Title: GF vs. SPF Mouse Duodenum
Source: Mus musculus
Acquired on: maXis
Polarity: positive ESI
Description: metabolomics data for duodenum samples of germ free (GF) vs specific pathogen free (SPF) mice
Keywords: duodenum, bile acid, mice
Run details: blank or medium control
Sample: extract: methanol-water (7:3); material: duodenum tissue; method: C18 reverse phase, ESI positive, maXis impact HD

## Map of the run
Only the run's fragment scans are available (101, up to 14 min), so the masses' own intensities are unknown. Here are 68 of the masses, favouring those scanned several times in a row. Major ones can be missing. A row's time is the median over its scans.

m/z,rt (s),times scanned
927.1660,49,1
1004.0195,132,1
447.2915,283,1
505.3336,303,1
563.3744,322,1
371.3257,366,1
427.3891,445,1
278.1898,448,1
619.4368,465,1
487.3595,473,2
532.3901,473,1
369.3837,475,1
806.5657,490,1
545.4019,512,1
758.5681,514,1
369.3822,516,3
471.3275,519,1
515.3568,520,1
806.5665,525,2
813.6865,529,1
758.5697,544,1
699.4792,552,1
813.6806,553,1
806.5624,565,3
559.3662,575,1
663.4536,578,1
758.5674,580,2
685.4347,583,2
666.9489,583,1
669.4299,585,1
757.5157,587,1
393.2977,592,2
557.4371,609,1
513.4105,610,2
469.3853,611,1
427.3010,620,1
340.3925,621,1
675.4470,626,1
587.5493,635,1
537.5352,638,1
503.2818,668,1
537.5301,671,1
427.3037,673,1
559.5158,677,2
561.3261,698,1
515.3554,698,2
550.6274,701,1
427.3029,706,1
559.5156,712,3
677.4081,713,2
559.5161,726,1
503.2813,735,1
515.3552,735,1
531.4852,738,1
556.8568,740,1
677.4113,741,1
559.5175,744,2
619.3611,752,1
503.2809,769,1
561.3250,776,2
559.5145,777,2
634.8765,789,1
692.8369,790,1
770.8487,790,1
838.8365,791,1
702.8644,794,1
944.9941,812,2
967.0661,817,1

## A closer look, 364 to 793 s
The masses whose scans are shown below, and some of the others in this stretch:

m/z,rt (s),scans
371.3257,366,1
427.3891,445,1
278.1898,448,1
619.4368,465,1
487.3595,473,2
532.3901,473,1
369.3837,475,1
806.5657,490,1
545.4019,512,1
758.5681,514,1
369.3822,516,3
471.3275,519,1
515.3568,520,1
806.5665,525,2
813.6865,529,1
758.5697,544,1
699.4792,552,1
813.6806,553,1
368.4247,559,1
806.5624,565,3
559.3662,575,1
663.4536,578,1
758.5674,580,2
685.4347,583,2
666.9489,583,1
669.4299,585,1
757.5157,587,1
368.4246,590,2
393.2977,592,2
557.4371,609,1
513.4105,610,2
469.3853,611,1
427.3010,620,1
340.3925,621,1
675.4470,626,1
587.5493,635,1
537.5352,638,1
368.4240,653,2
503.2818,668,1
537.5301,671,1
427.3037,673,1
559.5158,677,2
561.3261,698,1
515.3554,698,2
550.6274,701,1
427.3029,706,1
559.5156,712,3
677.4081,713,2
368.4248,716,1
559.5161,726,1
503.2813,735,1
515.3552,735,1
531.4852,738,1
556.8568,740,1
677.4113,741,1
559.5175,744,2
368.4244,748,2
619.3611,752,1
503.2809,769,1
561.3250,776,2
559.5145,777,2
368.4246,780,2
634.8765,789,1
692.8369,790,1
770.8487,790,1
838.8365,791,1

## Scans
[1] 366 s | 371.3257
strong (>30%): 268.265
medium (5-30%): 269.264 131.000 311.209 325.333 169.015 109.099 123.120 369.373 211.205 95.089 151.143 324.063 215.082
Composition C21H43N2O3+; not identified further.

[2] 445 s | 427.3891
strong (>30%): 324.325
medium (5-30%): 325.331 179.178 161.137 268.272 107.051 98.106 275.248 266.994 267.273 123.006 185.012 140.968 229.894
Ion formula probably C25H51N2O3+.

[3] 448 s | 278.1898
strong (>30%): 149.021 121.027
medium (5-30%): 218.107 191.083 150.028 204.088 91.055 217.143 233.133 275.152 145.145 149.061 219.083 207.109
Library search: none. Formula: undetermined. Losses from the precursor: C2H7N to 233.133.

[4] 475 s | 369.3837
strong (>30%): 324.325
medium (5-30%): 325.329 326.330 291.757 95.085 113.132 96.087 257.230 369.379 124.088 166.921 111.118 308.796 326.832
C23H49N2O+; most likely C23H48N2O as [M+H]+. No structure assigned.
Chance of each structure for C23H48N2O [M+H]+:
0.38 Stearamidopropyl dimethylamine, CCCCCCCCCCCCCCCCCC(=O)NCCCN(C)C
0.15 N-[3-(dimethylamino)propyl]-16-methylheptadecanamide, CC(C)CCCCCCCCCCCCCCC(=O)NCCCN(C)C
0.04 N-[1-(dimethylamino)propan-2-yl]octadecanamide, CCCCCCCCCCCCCCCCCC(=O)NC(C)CN(C)C
0.43 none of these
Assigned peaks:
95.085 C7H11+
113.132 C8H17+
324.325 C21H42NO+ loss of C2H7N

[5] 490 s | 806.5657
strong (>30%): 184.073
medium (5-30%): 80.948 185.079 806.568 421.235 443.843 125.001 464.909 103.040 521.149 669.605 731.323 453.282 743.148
Level 3: PC 38:6 | C46H80NO8P | [M+H]+. Only the total of carbons and double bonds is known.
Assigned peaks:
103.040 C4H7O3+
184.073 C5H15NO4P+
421.235 C20H38O7P+
806.568 C46H81NO8P+ (precursor)

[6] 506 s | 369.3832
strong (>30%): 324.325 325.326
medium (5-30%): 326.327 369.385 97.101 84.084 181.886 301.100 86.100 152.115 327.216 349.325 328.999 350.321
C23H49N2O+; most likely C23H48N2O as [M+H]+. No structure assigned.

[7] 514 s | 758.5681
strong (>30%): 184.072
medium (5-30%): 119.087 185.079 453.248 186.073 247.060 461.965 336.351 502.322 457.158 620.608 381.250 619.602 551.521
[M+H]+ of PC 34:2, C42H80NO8P (rule-based lipid annotation). Only the total of carbons and double bonds is known.
Assigned peaks:
119.087 C9H11+
184.072 C5H15NO4P+
247.060 C13H11O5+
551.521 C39H67O+
619.602 C41H79O3+

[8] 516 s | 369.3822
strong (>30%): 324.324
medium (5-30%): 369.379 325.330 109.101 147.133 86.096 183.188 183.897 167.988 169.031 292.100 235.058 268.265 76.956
Ion formula probably C23H49N2O+. This scan alone may not settle the call.

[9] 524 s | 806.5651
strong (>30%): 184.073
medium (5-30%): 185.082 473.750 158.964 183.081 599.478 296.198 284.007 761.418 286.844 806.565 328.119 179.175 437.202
C46H81NO8P+; most likely C46H80NO8P as [M+H]+. No structure assigned. This scan alone may not settle the call.
Assigned peaks:
183.081 C13H11O+
184.073 C5H15NO4P+
296.198 C13H31NO4P+
328.119 C18H18NO5+
599.478 C35H68O5P+
806.565 C46H81NO8P+ (precursor)

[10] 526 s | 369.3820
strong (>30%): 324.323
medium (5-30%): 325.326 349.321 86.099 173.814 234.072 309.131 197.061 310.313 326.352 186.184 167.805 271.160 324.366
Ion formula probably C23H49N2O+. This scan alone may not settle the call.

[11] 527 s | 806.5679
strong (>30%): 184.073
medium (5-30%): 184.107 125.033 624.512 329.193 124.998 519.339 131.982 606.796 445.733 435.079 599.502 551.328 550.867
phosphatidylcholine; PC 38:6; C46H80NO8P; [M+H]+.
Assigned peaks:
184.073 C5H15NO4P+
599.502 C39H67O4+

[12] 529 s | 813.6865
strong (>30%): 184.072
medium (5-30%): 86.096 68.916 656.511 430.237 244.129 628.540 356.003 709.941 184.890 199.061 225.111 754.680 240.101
Fragments are those of a sphingomyelin. Mass fits SM 42:2;O2, C47H93N2O6P, as [M+H]+.
Assigned peaks:
86.096 C5H12N+
184.072 C5H15NO4P+
240.101 C15H14NO2+
628.540 C37H75NO4P+

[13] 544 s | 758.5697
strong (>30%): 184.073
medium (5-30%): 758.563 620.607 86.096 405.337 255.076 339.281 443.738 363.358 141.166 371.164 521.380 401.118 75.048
phosphatidylcholine; PC 34:2; C42H80NO8P; [M+H]+. Only the total of carbons and double bonds is known.
Assigned peaks:
86.096 C5H12N+
184.073 C5H15NO4P+
405.337 C26H45O3+
758.563 C42H81NO8P+ (precursor)

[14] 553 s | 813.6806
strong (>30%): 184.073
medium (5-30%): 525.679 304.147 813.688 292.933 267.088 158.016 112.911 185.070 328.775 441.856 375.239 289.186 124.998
Fragments are those of a sphingomyelin. Mass fits SM 42:2;O2, C47H93N2O6P, as [M+H]+. Only the total of carbons and double bonds is known.
Assigned peaks:
124.998 C4HN2O3+
184.073 C5H15NO4P+
813.688 C47H94N2O6P+ (precursor)

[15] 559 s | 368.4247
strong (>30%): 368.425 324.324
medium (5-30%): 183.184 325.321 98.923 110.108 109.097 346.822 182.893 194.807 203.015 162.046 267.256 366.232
Ion formula probably C25H54N+. Some main peaks are unassigned, so the spectrum may be mixed.

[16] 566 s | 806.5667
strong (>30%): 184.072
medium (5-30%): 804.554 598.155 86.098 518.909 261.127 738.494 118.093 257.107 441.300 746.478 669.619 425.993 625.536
Lipid: PC 38:6 (C46H80NO8P, [M+H]+).
Assigned peaks:
261.127 C19H17O+
625.536 C45H69O+
669.619 C45H81O3+

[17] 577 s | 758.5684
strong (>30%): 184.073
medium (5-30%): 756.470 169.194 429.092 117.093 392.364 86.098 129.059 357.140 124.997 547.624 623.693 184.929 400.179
Level 3: PC 34:2 | C42H80NO8P | [M+H]+.
Assigned peaks:
184.073 C5H15NO4P+

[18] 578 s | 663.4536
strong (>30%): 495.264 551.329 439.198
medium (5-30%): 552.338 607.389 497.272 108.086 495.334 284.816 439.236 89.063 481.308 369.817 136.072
Composition C42H64O4P+; not identified further. This scan alone may not settle the call. Some main peaks are unassigned, so the spectrum may be mixed.

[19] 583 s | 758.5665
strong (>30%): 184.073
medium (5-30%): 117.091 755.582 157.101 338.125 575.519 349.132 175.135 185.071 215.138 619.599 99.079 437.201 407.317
PC 34:2, C42H80NO8P, [M+H]+; phosphatidylcholine by its class-specific fragments.
Assigned peaks:
117.091 C6H13O2+
157.101 C12H13+
175.135 C12H17N+•
184.073 C5H15NO4P+
407.317 C25H43O4+

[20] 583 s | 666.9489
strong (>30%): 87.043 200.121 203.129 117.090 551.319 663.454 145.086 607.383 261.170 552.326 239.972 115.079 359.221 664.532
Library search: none. Formula: undetermined.

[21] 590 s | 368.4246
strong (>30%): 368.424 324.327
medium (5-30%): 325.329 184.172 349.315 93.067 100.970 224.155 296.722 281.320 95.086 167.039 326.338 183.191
Ion formula probably C25H54N+.

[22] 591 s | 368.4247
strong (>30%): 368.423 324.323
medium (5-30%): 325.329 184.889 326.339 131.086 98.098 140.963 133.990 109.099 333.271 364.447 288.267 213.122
Ion formula probably C25H54N+.

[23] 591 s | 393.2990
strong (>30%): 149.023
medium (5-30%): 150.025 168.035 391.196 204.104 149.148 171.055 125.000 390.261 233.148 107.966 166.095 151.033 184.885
Ion formula probably C24H41O4+. Some main peaks are unassigned, so the spectrum may be mixed.

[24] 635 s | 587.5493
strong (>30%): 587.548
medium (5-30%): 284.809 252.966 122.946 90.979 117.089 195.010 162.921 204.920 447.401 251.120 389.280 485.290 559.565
Ion formula probably C36H72N2NaO2+. This ion alone may not settle the call.

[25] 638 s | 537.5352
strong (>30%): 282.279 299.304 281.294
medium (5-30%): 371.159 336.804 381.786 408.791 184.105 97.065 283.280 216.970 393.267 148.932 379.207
Ion formula probably C34H69N2O2+.

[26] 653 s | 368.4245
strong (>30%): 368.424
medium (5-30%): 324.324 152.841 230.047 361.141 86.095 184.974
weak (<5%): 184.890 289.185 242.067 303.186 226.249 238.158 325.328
Ion formula probably C25H54N+. This scan alone may not settle the call.

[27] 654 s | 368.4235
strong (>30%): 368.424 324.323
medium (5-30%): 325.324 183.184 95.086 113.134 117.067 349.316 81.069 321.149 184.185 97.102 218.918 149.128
Ion formula probably C25H54N+. This scan alone may not settle the call.

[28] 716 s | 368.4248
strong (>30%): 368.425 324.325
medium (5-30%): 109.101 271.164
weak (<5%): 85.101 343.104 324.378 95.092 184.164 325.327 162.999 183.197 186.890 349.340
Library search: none. Formula: undetermined.

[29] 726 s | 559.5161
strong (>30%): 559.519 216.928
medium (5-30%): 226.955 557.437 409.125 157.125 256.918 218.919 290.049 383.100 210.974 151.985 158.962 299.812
Likely inorganic or metal-containing ion.

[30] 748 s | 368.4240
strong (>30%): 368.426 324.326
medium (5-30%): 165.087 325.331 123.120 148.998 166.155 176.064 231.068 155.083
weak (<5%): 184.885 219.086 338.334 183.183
Ion formula probably C25H54N+. This scan alone may not settle the call.

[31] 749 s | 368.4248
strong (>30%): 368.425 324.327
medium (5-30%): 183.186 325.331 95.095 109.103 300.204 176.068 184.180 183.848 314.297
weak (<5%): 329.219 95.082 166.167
Ion formula probably C25H54N+.

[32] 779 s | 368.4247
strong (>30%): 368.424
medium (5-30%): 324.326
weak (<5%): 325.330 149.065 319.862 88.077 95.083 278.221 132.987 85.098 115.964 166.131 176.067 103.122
Ion formula probably C25H54N+.

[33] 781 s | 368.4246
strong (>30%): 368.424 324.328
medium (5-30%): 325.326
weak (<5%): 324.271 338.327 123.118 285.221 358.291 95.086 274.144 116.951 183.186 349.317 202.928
Ion formula probably C25H54N+.

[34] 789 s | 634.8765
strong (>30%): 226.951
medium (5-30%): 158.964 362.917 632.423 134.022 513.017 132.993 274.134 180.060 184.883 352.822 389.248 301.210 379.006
Likely salt cluster ion.

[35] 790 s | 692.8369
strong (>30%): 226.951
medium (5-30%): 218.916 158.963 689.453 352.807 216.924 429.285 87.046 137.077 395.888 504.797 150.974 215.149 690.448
Likely inorganic or metal-containing ion.

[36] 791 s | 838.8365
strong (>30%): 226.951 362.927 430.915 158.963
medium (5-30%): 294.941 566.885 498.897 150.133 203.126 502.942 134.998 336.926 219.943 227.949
Likely salt cluster ion. This scan alone may not settle the call.

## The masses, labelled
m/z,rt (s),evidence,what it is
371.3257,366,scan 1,probably C21H43N2O3+
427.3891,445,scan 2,tentatively C25H51N2O3+
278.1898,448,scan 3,unassigned
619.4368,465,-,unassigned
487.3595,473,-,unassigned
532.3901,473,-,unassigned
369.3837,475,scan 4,probably C23H48N2O [M+H]+
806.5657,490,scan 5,"PC 38:6, C46H80NO8P [M+H]+"
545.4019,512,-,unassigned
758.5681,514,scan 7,"PC 34:2, C42H80NO8P [M+H]+"
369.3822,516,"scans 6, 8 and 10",probably C23H48N2O [M+H]+
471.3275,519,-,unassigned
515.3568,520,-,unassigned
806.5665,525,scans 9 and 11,"PC 38:6, C46H80NO8P [M+H]+"
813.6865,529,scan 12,"SM 42:2;O2, C47H93N2O6P [M+H]+"
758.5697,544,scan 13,"PC 34:2, C42H80NO8P [M+H]+"
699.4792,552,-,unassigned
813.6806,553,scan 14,"SM 42:2;O2, C47H93N2O6P [M+H]+"
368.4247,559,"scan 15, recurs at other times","tentatively C25H54N+ (the spectrum may be mixed) (perhaps background, or a peak's tail)"
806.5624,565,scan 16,"PC 38:6, C46H80NO8P [M+H]+"
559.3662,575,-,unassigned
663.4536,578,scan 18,probably C42H64O4P+ (the spectrum may be mixed)
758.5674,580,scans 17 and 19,"PC 34:2, C42H80NO8P [M+H]+"
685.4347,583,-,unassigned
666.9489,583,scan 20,unassigned
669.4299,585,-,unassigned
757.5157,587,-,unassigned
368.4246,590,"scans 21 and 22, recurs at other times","tentatively C25H54N+ (perhaps background, or a peak's tail)"
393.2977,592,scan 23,tentatively C24H41O4+ (the spectrum may be mixed)
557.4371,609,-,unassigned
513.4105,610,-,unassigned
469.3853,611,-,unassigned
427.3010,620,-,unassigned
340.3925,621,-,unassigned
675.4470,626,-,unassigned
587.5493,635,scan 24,tentatively C36H72N2NaO2+
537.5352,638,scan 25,tentatively C34H69N2O2+
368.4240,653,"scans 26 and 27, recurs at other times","tentatively C25H54N+ (perhaps background, or a peak's tail)"
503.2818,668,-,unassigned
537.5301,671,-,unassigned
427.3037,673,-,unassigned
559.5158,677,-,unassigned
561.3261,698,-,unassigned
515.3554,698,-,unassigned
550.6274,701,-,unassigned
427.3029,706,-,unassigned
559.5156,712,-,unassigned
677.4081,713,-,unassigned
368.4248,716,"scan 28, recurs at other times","unassigned (perhaps background, or a peak's tail)"
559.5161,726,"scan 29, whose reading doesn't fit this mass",unassigned
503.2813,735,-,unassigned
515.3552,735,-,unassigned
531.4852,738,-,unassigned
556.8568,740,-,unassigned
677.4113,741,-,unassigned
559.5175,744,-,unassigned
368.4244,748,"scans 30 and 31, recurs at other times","tentatively C25H54N+ (perhaps background, or a peak's tail)"
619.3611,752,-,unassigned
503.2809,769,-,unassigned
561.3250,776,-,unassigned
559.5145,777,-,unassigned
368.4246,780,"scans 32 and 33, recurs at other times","tentatively C25H54N+ (perhaps background, or a peak's tail)"
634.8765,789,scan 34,probably a salt cluster ion
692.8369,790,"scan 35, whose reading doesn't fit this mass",unassigned
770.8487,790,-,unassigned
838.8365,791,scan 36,probably a salt cluster ion